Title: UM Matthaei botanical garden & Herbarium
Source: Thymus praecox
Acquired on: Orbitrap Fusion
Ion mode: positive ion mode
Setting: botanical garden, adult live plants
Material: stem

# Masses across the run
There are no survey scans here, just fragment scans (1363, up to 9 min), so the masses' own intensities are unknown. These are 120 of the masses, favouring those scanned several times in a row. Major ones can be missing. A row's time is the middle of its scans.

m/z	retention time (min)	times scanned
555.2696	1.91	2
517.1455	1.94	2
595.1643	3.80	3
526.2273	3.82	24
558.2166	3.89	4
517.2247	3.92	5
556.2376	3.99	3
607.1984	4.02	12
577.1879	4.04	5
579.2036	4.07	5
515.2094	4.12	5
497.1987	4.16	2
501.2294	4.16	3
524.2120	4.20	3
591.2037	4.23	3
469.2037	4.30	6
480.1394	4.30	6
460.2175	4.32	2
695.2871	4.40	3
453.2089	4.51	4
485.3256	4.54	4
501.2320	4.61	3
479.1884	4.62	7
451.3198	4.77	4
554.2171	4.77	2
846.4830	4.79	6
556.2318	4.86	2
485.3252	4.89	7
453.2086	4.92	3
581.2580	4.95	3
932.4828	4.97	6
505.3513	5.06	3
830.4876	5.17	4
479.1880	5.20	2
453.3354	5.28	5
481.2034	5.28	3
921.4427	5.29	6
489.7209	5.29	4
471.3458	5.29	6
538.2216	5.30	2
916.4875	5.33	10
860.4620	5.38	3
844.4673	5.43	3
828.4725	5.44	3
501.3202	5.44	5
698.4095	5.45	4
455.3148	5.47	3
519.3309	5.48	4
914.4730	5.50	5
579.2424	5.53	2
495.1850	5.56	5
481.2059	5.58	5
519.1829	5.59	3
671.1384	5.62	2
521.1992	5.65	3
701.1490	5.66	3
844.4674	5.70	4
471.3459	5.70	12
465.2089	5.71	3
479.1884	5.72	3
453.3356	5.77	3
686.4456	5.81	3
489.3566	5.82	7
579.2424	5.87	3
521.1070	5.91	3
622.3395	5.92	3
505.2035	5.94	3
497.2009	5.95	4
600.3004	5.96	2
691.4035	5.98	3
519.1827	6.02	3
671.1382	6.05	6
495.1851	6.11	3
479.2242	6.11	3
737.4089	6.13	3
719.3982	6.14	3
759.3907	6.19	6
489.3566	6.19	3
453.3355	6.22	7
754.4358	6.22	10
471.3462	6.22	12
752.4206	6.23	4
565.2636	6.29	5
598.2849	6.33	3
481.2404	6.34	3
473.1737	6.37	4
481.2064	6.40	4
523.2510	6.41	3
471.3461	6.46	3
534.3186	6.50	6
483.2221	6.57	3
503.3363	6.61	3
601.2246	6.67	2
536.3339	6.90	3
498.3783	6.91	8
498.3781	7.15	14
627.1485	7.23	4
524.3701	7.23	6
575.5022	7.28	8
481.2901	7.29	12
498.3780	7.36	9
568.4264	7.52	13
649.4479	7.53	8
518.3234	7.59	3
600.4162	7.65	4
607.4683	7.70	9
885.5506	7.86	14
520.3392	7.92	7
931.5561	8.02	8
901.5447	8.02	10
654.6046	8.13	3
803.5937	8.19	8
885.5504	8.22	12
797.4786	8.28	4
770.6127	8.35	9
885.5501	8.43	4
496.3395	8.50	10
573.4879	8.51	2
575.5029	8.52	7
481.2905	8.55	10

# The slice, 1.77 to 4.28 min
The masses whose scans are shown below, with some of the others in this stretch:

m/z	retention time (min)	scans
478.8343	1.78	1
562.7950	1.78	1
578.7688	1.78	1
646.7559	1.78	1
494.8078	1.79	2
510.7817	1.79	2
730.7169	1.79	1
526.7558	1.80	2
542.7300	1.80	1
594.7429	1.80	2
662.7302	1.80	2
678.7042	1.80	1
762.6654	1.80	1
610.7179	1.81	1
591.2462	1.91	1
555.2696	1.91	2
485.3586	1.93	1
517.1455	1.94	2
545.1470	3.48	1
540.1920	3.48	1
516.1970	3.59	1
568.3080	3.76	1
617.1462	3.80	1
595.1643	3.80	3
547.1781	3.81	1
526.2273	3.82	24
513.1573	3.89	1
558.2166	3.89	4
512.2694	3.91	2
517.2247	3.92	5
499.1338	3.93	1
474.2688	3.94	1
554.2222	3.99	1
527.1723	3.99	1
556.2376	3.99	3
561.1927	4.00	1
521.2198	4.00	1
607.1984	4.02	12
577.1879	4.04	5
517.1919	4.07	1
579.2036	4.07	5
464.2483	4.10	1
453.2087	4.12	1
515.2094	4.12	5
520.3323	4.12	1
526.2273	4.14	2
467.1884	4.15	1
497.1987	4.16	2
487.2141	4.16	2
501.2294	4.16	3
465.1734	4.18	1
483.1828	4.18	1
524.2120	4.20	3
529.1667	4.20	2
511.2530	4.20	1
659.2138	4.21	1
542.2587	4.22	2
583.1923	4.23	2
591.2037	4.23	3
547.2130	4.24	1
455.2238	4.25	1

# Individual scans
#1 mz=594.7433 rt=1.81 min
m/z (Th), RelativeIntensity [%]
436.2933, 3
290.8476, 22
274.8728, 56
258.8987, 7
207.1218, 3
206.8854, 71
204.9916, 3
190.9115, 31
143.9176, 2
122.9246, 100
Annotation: Likely inorganic or metal-containing ion. Confidence 0.80.

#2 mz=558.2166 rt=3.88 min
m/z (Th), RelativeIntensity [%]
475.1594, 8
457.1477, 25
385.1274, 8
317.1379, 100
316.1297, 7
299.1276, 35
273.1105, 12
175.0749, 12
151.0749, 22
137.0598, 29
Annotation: Tentative composition C25H36NO13+. This scan alone may not settle the call. Confidence 0.61.
Assigned peaks: 475.1594 C24H27O10+; 457.1477 C24H25O9+; 317.1379 C18H21O5+; 299.1276 C18H19O4+; 273.1105 C16H17O4+; 175.0749 C11H11O2+; 151.0749 C9H11O2+; 137.0598 C8H9O2+

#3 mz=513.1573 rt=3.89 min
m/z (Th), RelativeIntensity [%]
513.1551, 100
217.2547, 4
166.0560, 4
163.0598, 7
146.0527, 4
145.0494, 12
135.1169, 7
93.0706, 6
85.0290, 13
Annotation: Tentative composition C21H30NaO13+. Confidence 0.51.
Assigned peaks: 513.1551 precursor; 163.0598 C6H11O5+; 145.0494 C6H9O4+; 135.1169 C10H15+; 93.0706 C7H9+; 85.0290 C4H5O2+

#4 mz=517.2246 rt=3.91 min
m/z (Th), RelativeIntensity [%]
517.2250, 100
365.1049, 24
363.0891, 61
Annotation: Tentative composition C22H38NaO12+. This scan alone may not settle the call. Confidence 0.87.
Assigned peaks: 517.2250 precursor; 365.1049 C12H22NaO11+; 363.0891 C12H20NaO11+

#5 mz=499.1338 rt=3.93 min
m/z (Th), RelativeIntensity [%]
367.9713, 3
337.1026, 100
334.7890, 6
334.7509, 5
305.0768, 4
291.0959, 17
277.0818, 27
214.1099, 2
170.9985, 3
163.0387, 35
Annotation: Candidate ion formulas, none certain: C20H29NaO11P+, score 0.38; C24H23N2O10+, score 0.12.

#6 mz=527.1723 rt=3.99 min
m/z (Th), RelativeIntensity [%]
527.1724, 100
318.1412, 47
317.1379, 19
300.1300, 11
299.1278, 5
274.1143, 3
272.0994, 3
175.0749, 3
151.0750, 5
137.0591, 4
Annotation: Candidate ion formulas, none certain: C19H31N2O15+, score 0.29.

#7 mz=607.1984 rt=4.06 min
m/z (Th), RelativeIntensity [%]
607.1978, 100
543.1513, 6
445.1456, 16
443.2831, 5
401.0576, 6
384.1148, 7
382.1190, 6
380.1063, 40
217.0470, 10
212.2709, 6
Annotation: Ion C27H36NaO14+, likely [M+Na]+ of C27H36O14; structure open. Confidence 0.93.
Assigned peaks: 607.1978 precursor; 445.1456 C21H26NaO9+; 380.1063 C16H21NaO9+•; 217.0470 C10H10NaO4+

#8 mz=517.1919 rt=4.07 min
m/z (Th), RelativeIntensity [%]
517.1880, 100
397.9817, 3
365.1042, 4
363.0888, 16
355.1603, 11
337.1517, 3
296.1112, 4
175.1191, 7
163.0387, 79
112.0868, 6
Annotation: Tentative composition C23H33O13+. Another ion of the same compound would help confirm this. Confidence 0.69.
Assigned peaks: 517.1880 precursor; 355.1603 C14H27O10+; 163.0387 C9H7O3+

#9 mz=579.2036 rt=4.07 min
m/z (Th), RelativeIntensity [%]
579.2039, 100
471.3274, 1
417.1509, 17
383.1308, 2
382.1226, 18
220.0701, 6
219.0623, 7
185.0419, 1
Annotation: Ion C26H36NaO13+, likely [M+Na]+ of C26H36O13; structure open. Confidence 0.98.
Assigned peaks: 579.2039 precursor; 417.1509 C20H26NaO8+; 383.1308 C16H24NaO9+; 382.1226 C16H23NaO9+•; 220.0701 C10H13NaO4+•; 219.0623 C10H12NaO4+; 185.0419 C6H10NaO5+

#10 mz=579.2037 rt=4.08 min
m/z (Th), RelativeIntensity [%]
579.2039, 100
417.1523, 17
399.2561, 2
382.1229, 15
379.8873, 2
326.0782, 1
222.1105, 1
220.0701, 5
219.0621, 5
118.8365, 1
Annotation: Ion C26H36NaO13+, likely [M+Na]+ of C26H36O13; structure open. Confidence 0.96.
Assigned peaks: 579.2039 precursor; 417.1523 C20H26NaO8+; 382.1229 C16H23NaO9+•; 220.0701 C10H13NaO4+•; 219.0621 C10H12NaO4+

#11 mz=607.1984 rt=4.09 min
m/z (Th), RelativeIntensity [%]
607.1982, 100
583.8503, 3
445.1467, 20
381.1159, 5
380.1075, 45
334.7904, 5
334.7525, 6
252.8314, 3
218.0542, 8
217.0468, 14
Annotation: Ion C27H36NaO14+, likely [M+Na]+ of C27H36O14; structure open. Confidence 0.97.
Assigned peaks: 607.1982 precursor; 445.1467 C21H26NaO9+; 380.1075 C16H21NaO9+•; 218.0542 C10H11NaO4+•; 217.0468 C10H10NaO4+

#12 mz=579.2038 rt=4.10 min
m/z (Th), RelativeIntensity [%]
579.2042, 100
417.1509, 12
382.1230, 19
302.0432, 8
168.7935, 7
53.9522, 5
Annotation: Tentative composition C28H35O13+. This scan alone may not settle the call.

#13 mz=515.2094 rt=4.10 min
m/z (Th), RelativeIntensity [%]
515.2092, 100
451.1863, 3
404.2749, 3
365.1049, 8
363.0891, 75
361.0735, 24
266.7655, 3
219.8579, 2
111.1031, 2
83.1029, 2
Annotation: Ion formula C22H36NaO12+; adduct and structure open. Confidence 0.99.
Assigned peaks: 515.2092 precursor; 365.1049 C12H22NaO11+; 363.0891 C12H20NaO11+; 361.0735 C12H18NaO11+

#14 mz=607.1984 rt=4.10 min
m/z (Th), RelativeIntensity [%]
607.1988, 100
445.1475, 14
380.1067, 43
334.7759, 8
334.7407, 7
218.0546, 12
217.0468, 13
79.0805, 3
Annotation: Ion C27H36NaO14+, likely [M+Na]+ of C27H36O14; structure open. Confidence 0.98.
Assigned peaks: 607.1988 precursor; 380.1067 C16H21NaO9+•; 218.0546 C10H11NaO4+•; 217.0468 C10H10NaO4+

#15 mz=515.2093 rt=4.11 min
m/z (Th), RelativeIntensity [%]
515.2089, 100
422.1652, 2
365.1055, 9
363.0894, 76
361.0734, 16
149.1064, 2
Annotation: Ion formula C22H36NaO12+; adduct and structure open. Confidence 0.99.
Assigned peaks: 515.2089 precursor; 363.0894 C12H20NaO11+; 361.0734 C12H18NaO11+

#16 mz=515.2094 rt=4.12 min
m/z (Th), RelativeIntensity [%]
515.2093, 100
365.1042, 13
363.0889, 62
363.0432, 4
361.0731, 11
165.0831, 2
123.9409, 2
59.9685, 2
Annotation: Ion formula C22H36NaO12+; adduct and structure open. Confidence 0.99.
Assigned peaks: 515.2093 precursor; 365.1042 C12H22NaO11+; 363.0889 C12H20NaO11+; 361.0731 C12H18NaO11+

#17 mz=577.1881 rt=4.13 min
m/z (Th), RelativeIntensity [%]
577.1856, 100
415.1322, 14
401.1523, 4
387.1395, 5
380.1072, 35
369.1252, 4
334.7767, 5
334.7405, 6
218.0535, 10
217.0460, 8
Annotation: Ion C26H34NaO13+, likely [M+Na]+ of C26H34O13; structure open. This scan alone may not settle the call. Confidence 0.92.
Assigned peaks: 577.1856 precursor; 387.1395 C19H24NaO7+; 380.1072 C16H21NaO9+•; 218.0535 C10H11NaO4+•; 217.0460 C10H10NaO4+

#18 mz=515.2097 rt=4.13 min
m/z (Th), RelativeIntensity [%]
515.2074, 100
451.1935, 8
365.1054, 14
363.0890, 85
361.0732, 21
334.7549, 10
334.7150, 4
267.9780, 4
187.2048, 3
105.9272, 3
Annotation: Ion formula C22H36NaO12+; adduct and structure open. Confidence 0.99.
Assigned peaks: 515.2074 precursor; 451.1935 C21H32NaO9+ (CH2O2 + H2O lost); 363.0890 C12H20NaO11+; 361.0732 C12H18NaO11+

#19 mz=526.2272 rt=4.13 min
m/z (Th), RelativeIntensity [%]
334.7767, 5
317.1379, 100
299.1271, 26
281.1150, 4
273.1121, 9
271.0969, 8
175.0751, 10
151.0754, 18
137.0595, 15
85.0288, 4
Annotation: [M+NH4]+ of C25H32O11; a weak lead is 4,7'-Epoxy-3'-methoxy-4',5,9,9'-lignanetetrol 9'-glucoside, COc1cc(C2Oc3c(O)cc(CCCO)cc3C2COC2OC(CO)C(O)C(O)C2O)ccc1O or something close to it. Confidence 0.52.
Assigned peaks: 317.1379 C18H21O5+; 299.1271 C18H19O4+; 273.1121 C16H17O4+; 271.0969 C16H15O4+; 175.0751 C11H11O2+; 151.0754 C9H11O2+; 137.0595 C8H9O2+
Ranked candidates for C25H32O11 [M+NH4]+: 0.28 4,7'-Epoxy-3'-methoxy-4',5,9,9'-lignanetetrol 9'-glucoside, COc1cc(C2Oc3c(O)cc(CCCO)cc3C2COC2OC(CO)C(O)C(O)C2O)ccc1O; 0.04 Massonianoside D, COc1cc(C2Oc3c(O)cc(CCCO)cc3C2CO)ccc1OC1OC(CO)C(O)C(O)C1O; 0.68 something else

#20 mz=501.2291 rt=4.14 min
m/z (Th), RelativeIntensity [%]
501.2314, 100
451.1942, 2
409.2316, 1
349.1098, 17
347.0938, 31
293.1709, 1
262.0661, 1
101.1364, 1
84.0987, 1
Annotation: Ion C22H38NaO11+, likely [M+Na]+ of C22H38O11; structure open. Confidence 0.96.
Assigned peaks: 501.2314 precursor; 349.1098 C12H22NaO10+; 347.0938 C12H20NaO10+

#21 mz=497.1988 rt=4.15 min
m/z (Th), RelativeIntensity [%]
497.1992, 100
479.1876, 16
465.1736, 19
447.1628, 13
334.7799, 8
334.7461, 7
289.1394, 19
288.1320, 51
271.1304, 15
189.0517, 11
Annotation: Tentative composition C22H34NaO11+. Confidence 0.70.
Assigned peaks: 497.1992 precursor; 479.1876 C22H32NaO10+ (H2O lost); 465.1736 C21H30NaO10+ (CH4O lost); 289.1394 C15H22NaO4+; 288.1320 C15H21NaO4+•; 271.1304 C15H20NaO3+; 189.0517 C9H10NaO3+

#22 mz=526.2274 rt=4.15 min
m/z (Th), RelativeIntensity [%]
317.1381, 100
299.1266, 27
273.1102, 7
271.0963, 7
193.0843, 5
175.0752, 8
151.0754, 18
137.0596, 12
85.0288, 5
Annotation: [M+NH4]+ of C25H32O11; a weak lead is 4,7'-Epoxy-3'-methoxy-4',5,9,9'-lignanetetrol 9'-glucoside, COc1cc(C2Oc3c(O)cc(CCCO)cc3C2COC2OC(CO)C(O)C(O)C2O)ccc1O or something close to it. Confidence 0.52.
Assigned peaks: 317.1381 C18H21O5+; 299.1266 C18H19O4+; 271.0963 C16H15O4+; 175.0752 C11H11O2+; 151.0754 C9H11O2+; 137.0596 C8H9O2+; 85.0288 C4H5O2+
Ranked candidates for C25H32O11 [M+NH4]+: 0.28 4,7'-Epoxy-3'-methoxy-4',5,9,9'-lignanetetrol 9'-glucoside, COc1cc(C2Oc3c(O)cc(CCCO)cc3C2COC2OC(CO)C(O)C(O)C2O)ccc1O; 0.04 Massonianoside D, COc1cc(C2Oc3c(O)cc(CCCO)cc3C2CO)ccc1OC1OC(CO)C(O)C(O)C1O; 0.68 something else

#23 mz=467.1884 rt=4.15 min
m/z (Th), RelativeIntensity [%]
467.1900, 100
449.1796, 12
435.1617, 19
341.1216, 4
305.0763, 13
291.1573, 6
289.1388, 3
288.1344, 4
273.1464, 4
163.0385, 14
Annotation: Tentative composition C21H32NaO10+. Confidence 0.79.
Assigned peaks: 467.1900 precursor; 449.1796 C21H30NaO9+ (H2O lost); 435.1617 C20H28NaO9+ (CH4O lost); 291.1573 C15H24NaO4+; 273.1464 C15H22NaO3+; 163.0385 C9H7O3+

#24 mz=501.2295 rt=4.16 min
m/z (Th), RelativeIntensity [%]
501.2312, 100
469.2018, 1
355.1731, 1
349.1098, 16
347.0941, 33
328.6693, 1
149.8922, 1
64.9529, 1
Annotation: Tentative composition C22H38NaO11+. Confidence 0.52.
Assigned peaks: 501.2312 precursor; 349.1098 C12H22NaO10+; 347.0941 C12H20NaO10+

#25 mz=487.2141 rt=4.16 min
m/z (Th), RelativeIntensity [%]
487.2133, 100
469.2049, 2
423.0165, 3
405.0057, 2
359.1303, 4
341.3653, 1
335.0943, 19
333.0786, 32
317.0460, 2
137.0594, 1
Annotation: Ion C21H36NaO11+, likely [M+Na]+ of C21H36O11; structure open. Confidence 0.97.
Assigned peaks: 487.2133 precursor; 469.2049 C21H34NaO10+ (H2O lost); 359.1303 C14H24NaO9+; 335.0943 C11H20NaO10+; 333.0786 C11H18NaO10+; 317.0460 C10H14NaO10+; 137.0594 C8H9O2+
Ranked candidates for C21H36O11 [M+Na]+: 0.10 C=CC(C)(CCC=C(C)CO)OC1OC(COC2OCC(O)C(O)C2O)C(O)C(O)C1O; 0.05 C=CC(C)(CCC=C(C)CO)OC1OC(COC2OCC(O)(CO)C2O)C(O)C(O)C1O; 0.85 something else

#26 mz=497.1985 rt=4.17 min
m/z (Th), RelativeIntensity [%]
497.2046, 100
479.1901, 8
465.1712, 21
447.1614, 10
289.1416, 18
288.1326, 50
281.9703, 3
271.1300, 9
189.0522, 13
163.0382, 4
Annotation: Precursor loses CH4O to 465.1712. Candidate ion formulas, none certain: C22H34NaO11+, score 0.54. The first would be C22H34O11 as [M+Na]+. Under C22H34NaO11+: assigned product ions: 479.1901 C22H32NaO10+, 465.1712 C21H30NaO10+, 271.1300 C15H20NaO3+, 189.0522 C9H10NaO3+, 163.0382 C9H7O3+.

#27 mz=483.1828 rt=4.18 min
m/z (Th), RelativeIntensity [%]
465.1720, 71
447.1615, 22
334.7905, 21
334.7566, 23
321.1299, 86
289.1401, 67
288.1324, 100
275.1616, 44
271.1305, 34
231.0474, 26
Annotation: Precursor loses H2O to 465.1720, 2 H2O to 447.1615, C6H10O5 to 321.1299. Candidate ion formulas, none certain: C22H26F3N4O5+, score 0.16.

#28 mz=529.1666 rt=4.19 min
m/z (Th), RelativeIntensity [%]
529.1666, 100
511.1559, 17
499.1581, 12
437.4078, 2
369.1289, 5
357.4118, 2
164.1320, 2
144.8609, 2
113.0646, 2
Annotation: Tentative composition C25H30NaO11+. Confidence 0.83.
Assigned peaks: 529.1666 precursor; 511.1559 C25H28NaO10+ (H2O lost); 499.1581 C24H28NaO10+ (CH2O lost); 369.1289 C19H22NaO6+

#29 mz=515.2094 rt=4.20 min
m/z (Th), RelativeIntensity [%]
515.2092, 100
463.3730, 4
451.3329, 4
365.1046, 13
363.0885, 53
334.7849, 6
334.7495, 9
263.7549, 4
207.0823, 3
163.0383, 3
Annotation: Tentative composition C22H36NaO12+. Confidence 0.82.
Assigned peaks: 515.2092 precursor; 365.1046 C12H22NaO11+; 363.0885 C12H20NaO11+; 163.0383 C9H7O3+

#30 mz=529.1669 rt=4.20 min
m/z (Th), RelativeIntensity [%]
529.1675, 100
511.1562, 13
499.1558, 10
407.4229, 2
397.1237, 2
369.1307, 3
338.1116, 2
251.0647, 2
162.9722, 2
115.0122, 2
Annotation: Tentative composition C25H30NaO11+. Confidence 0.83.
Assigned peaks: 529.1675 precursor; 511.1562 C25H28NaO10+ (H2O lost); 499.1558 C24H28NaO10+ (CH2O lost); 397.1237 C20H22NaO7+; 369.1307 C19H22NaO6+; 338.1116 C18H19NaO5+•

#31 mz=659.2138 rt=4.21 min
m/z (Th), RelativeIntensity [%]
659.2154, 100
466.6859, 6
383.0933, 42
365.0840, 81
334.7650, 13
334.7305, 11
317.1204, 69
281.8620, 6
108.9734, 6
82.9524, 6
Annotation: Tentative composition C27H40NaO17+. This scan alone may not settle the call. Confidence 0.66.
Assigned peaks: 659.2154 precursor; 383.0933 C15H20NaO10+; 365.0840 C15H18NaO9+; 317.1204 C12H22NaO8+

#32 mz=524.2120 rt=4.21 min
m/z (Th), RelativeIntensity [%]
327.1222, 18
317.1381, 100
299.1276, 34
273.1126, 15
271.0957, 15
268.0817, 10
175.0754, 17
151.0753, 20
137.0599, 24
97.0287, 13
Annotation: Ion formula C25H34NO11+; adduct and structure open. Confidence 0.97.
Assigned peaks: 327.1222 C19H19O5+; 317.1381 C18H21O5+; 299.1276 C18H19O4+; 273.1126 C16H17O4+; 271.0957 C16H15O4+; 268.0817 C12H14NO6+; 175.0754 C11H11O2+; 151.0753 C9H11O2+; 137.0599 C8H9O2+; 97.0287 C5H5O2+

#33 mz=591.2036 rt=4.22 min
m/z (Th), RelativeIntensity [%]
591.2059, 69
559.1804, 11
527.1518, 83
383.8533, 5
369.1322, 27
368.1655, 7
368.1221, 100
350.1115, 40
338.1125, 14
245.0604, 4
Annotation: Ion C27H36NaO13+, likely [M+Na]+ of C27H36O13; structure open. This scan alone may not settle the call. Confidence 0.89.
Assigned peaks: 591.2059 precursor; 559.1804 C26H32NaO12+ (CH4O lost); 368.1221 C19H21NaO6+•; 350.1115 C19H19NaO5+•; 338.1125 C18H19NaO5+•
Ranked candidates for C27H36O13 [M+Na]+: 0.16 COc1cc(C(=O)C(CO)Oc2c(OC)cc(CCCO)cc2OC)ccc1OC1OC(CO)C(O)C(O)C1O (in silico); 0.84 something else

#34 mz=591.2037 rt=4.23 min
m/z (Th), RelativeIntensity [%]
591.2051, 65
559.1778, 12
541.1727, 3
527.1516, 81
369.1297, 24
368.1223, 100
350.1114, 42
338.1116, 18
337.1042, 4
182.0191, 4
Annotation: Ion C27H36NaO13+, likely [M+Na]+ of C27H36O13; structure open. This scan alone may not settle the call. Confidence 0.87.
Assigned peaks: 591.2051 precursor; 559.1778 C26H32NaO12+ (CH4O lost); 369.1297 C19H22NaO6+; 368.1223 C19H21NaO6+•; 350.1114 C19H19NaO5+•; 338.1116 C18H19NaO5+•
Ranked candidates for C27H36O13 [M+Na]+: 0.37 Guaiacylglycerol beta-sinapyl ether 7-O-glucoside, COc1cc(C(OC2OC(CO)C(O)C(O)C2O)C(CO)Oc2c(OC)cc(C=CCO)cc2OC)ccc1O; 0.11 COc1cc(C=CCO)ccc1OC(CO)C(OC1OC(CO)C(O)C(O)C1O)c1cc(OC)c(O)c(OC)c1; 0.05 Citrusin B, COc1cc(C(O)C(CO)Oc2c(OC)cc(C=CCO)cc2OC)ccc1OC1OC(CO)C(O)C(O)C1O; 0.47 something else

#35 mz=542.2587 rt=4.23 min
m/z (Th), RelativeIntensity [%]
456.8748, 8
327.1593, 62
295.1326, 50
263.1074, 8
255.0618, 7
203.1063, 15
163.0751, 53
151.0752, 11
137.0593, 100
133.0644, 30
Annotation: [M+NH4]+ of C26H36O11; a weak lead is Secoisolariciresinol monoglucoside, COc1cc(CC(CO)C(COC2OC(CO)C(O)C(O)C2O)Cc2ccc(O)c(OC)c2)ccc1O or something close to it. Confidence 0.53.
Assigned peaks: 295.1326 C19H19O3+; 263.1074 C18H15O2+; 203.1063 C13H15O2+; 163.0751 C10H11O2+; 151.0752 C9H11O2+; 137.0593 C8H9O2+; 133.0644 C9H9O+

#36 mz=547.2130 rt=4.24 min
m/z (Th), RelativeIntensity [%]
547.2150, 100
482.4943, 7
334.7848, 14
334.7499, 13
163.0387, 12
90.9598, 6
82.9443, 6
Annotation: Elutes with scan 35, and the two masses fit one molecule, C26H36O11, as [M+NH4]+ there and [M+Na]+ here. That would make the ion C26H36NaO11+.

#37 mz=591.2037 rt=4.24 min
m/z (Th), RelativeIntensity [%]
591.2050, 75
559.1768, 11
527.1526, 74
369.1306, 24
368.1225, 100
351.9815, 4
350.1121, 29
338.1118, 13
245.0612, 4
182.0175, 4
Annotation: Ion C27H36NaO13+, likely [M+Na]+ of C27H36O13; structure open. This scan alone may not settle the call. Confidence 0.88.
Assigned peaks: 591.2050 precursor; 559.1768 C26H32NaO12+ (CH4O lost); 369.1306 C19H22NaO6+; 368.1225 C19H21NaO6+•; 350.1121 C19H19NaO5+•; 338.1118 C18H19NaO5+•
Ranked candidates for C27H36O13 [M+Na]+: 0.37 Guaiacylglycerol beta-sinapyl ether 7-O-glucoside, COc1cc(C(OC2OC(CO)C(O)C(O)C2O)C(CO)Oc2c(OC)cc(C=CCO)cc2OC)ccc1O; 0.11 COc1cc(C=CCO)ccc1OC(CO)C(OC1OC(CO)C(O)C(O)C1O)c1cc(OC)c(O)c(OC)c1; 0.05 Citrusin B, COc1cc(C(O)C(CO)Oc2c(OC)cc(C=CCO)cc2OC)ccc1OC1OC(CO)C(O)C(O)C1O; 0.47 something else

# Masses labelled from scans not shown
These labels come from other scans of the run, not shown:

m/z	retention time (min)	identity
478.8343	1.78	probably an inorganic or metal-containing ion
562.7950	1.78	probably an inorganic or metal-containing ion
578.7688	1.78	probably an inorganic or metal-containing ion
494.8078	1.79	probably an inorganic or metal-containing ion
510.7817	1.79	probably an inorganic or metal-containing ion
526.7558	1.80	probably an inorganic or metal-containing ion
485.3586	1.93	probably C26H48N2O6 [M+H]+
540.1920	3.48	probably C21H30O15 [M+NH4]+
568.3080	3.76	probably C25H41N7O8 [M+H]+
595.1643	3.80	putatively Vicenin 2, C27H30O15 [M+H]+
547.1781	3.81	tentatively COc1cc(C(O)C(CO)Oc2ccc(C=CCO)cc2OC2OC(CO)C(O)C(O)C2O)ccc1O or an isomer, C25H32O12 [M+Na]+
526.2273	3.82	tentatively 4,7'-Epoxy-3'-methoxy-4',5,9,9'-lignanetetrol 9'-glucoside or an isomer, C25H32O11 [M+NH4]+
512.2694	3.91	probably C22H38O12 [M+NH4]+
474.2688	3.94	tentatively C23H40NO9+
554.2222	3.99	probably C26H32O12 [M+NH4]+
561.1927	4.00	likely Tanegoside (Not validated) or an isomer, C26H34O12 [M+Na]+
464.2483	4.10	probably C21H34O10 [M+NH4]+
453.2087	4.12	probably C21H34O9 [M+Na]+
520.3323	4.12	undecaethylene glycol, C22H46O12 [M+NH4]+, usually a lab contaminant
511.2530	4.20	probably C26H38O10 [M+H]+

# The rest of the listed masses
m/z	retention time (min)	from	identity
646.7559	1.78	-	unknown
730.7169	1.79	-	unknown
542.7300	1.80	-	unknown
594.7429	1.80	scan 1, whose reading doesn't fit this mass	unknown
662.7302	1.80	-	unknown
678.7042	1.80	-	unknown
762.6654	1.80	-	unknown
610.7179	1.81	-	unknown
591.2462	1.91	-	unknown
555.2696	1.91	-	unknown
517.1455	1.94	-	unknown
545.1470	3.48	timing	probably [M+Na]+ of the molecule that gives 540.1920 (C21H30O15)
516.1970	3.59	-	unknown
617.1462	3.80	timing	probably [M+Na]+ of the molecule that gives 595.1643 (putatively Vicenin 2)
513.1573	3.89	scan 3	tentatively C21H30NaO13+
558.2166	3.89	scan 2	tentatively C25H36NO13+
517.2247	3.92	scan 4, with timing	probably [M+Na]+ of the molecule that gives 512.2694 (C22H38O12)
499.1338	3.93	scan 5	unknown
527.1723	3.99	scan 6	unknown
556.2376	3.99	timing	probably [M+NH4]+ of the molecule that gives 561.1927 (likely Tanegoside (Not validated) or an isomer)
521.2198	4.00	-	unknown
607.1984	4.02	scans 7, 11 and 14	probably C27H36O14 [M+Na]+
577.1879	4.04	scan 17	probably C26H34O13 [M+Na]+
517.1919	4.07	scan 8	tentatively C23H33O13+
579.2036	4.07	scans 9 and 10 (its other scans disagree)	probably C26H36O13 [M+Na]+
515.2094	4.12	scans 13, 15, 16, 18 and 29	C22H36NaO12+
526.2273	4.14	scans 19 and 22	tentatively 4,7'-Epoxy-3'-methoxy-4',5,9,9'-lignanetetrol 9'-glucoside or an isomer, C25H32O11 [M+NH4]+
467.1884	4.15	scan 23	tentatively C21H32NaO10+
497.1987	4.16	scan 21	tentatively C22H34NaO11+
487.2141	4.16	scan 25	probably C21H36O11 [M+Na]+
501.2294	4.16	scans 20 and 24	probably C22H38O11 [M+Na]+
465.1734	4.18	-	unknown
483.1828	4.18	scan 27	unknown
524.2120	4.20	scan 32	C25H34NO11+
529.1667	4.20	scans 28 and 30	tentatively C25H30NaO11+
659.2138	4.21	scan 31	tentatively C27H40NaO17+
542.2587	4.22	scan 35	tentatively Secoisolariciresinol monoglucoside or an isomer, C26H36O11 [M+NH4]+
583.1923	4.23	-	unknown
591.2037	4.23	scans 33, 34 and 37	probably C27H36O13 [M+Na]+
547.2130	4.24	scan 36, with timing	probably [M+Na]+ of the molecule that gives 542.2587 (tentatively Secoisolariciresinol monoglucoside or an isomer)
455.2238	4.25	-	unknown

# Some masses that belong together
- At 3.48 min, 2 masses probably come from one molecule, C21H30O15: 540.1920 [M+NH4]+ and 545.1470 [M+Na]+.
- At 3.80 min, 2 masses probably come from one molecule, putatively Vicenin 2 (C27H30O15): 595.1643 [M+H]+ and 617.1462 [M+Na]+.
- At 3.91 min, 2 masses probably come from one molecule, C22H38O12: 512.2694 [M+NH4]+ and 517.2247 [M+Na]+.
- At 4.00 min, 2 masses probably come from one molecule, likely Tanegoside (Not validated) or an isomer (C26H34O12): 561.1927 [M+Na]+ and 556.2376 [M+NH4]+.
- At 4.22 min, 2 masses probably come from one molecule, tentatively Secoisolariciresinol monoglucoside or an isomer (C26H36O11): 542.2587 [M+NH4]+ and 547.2130 [M+Na]+.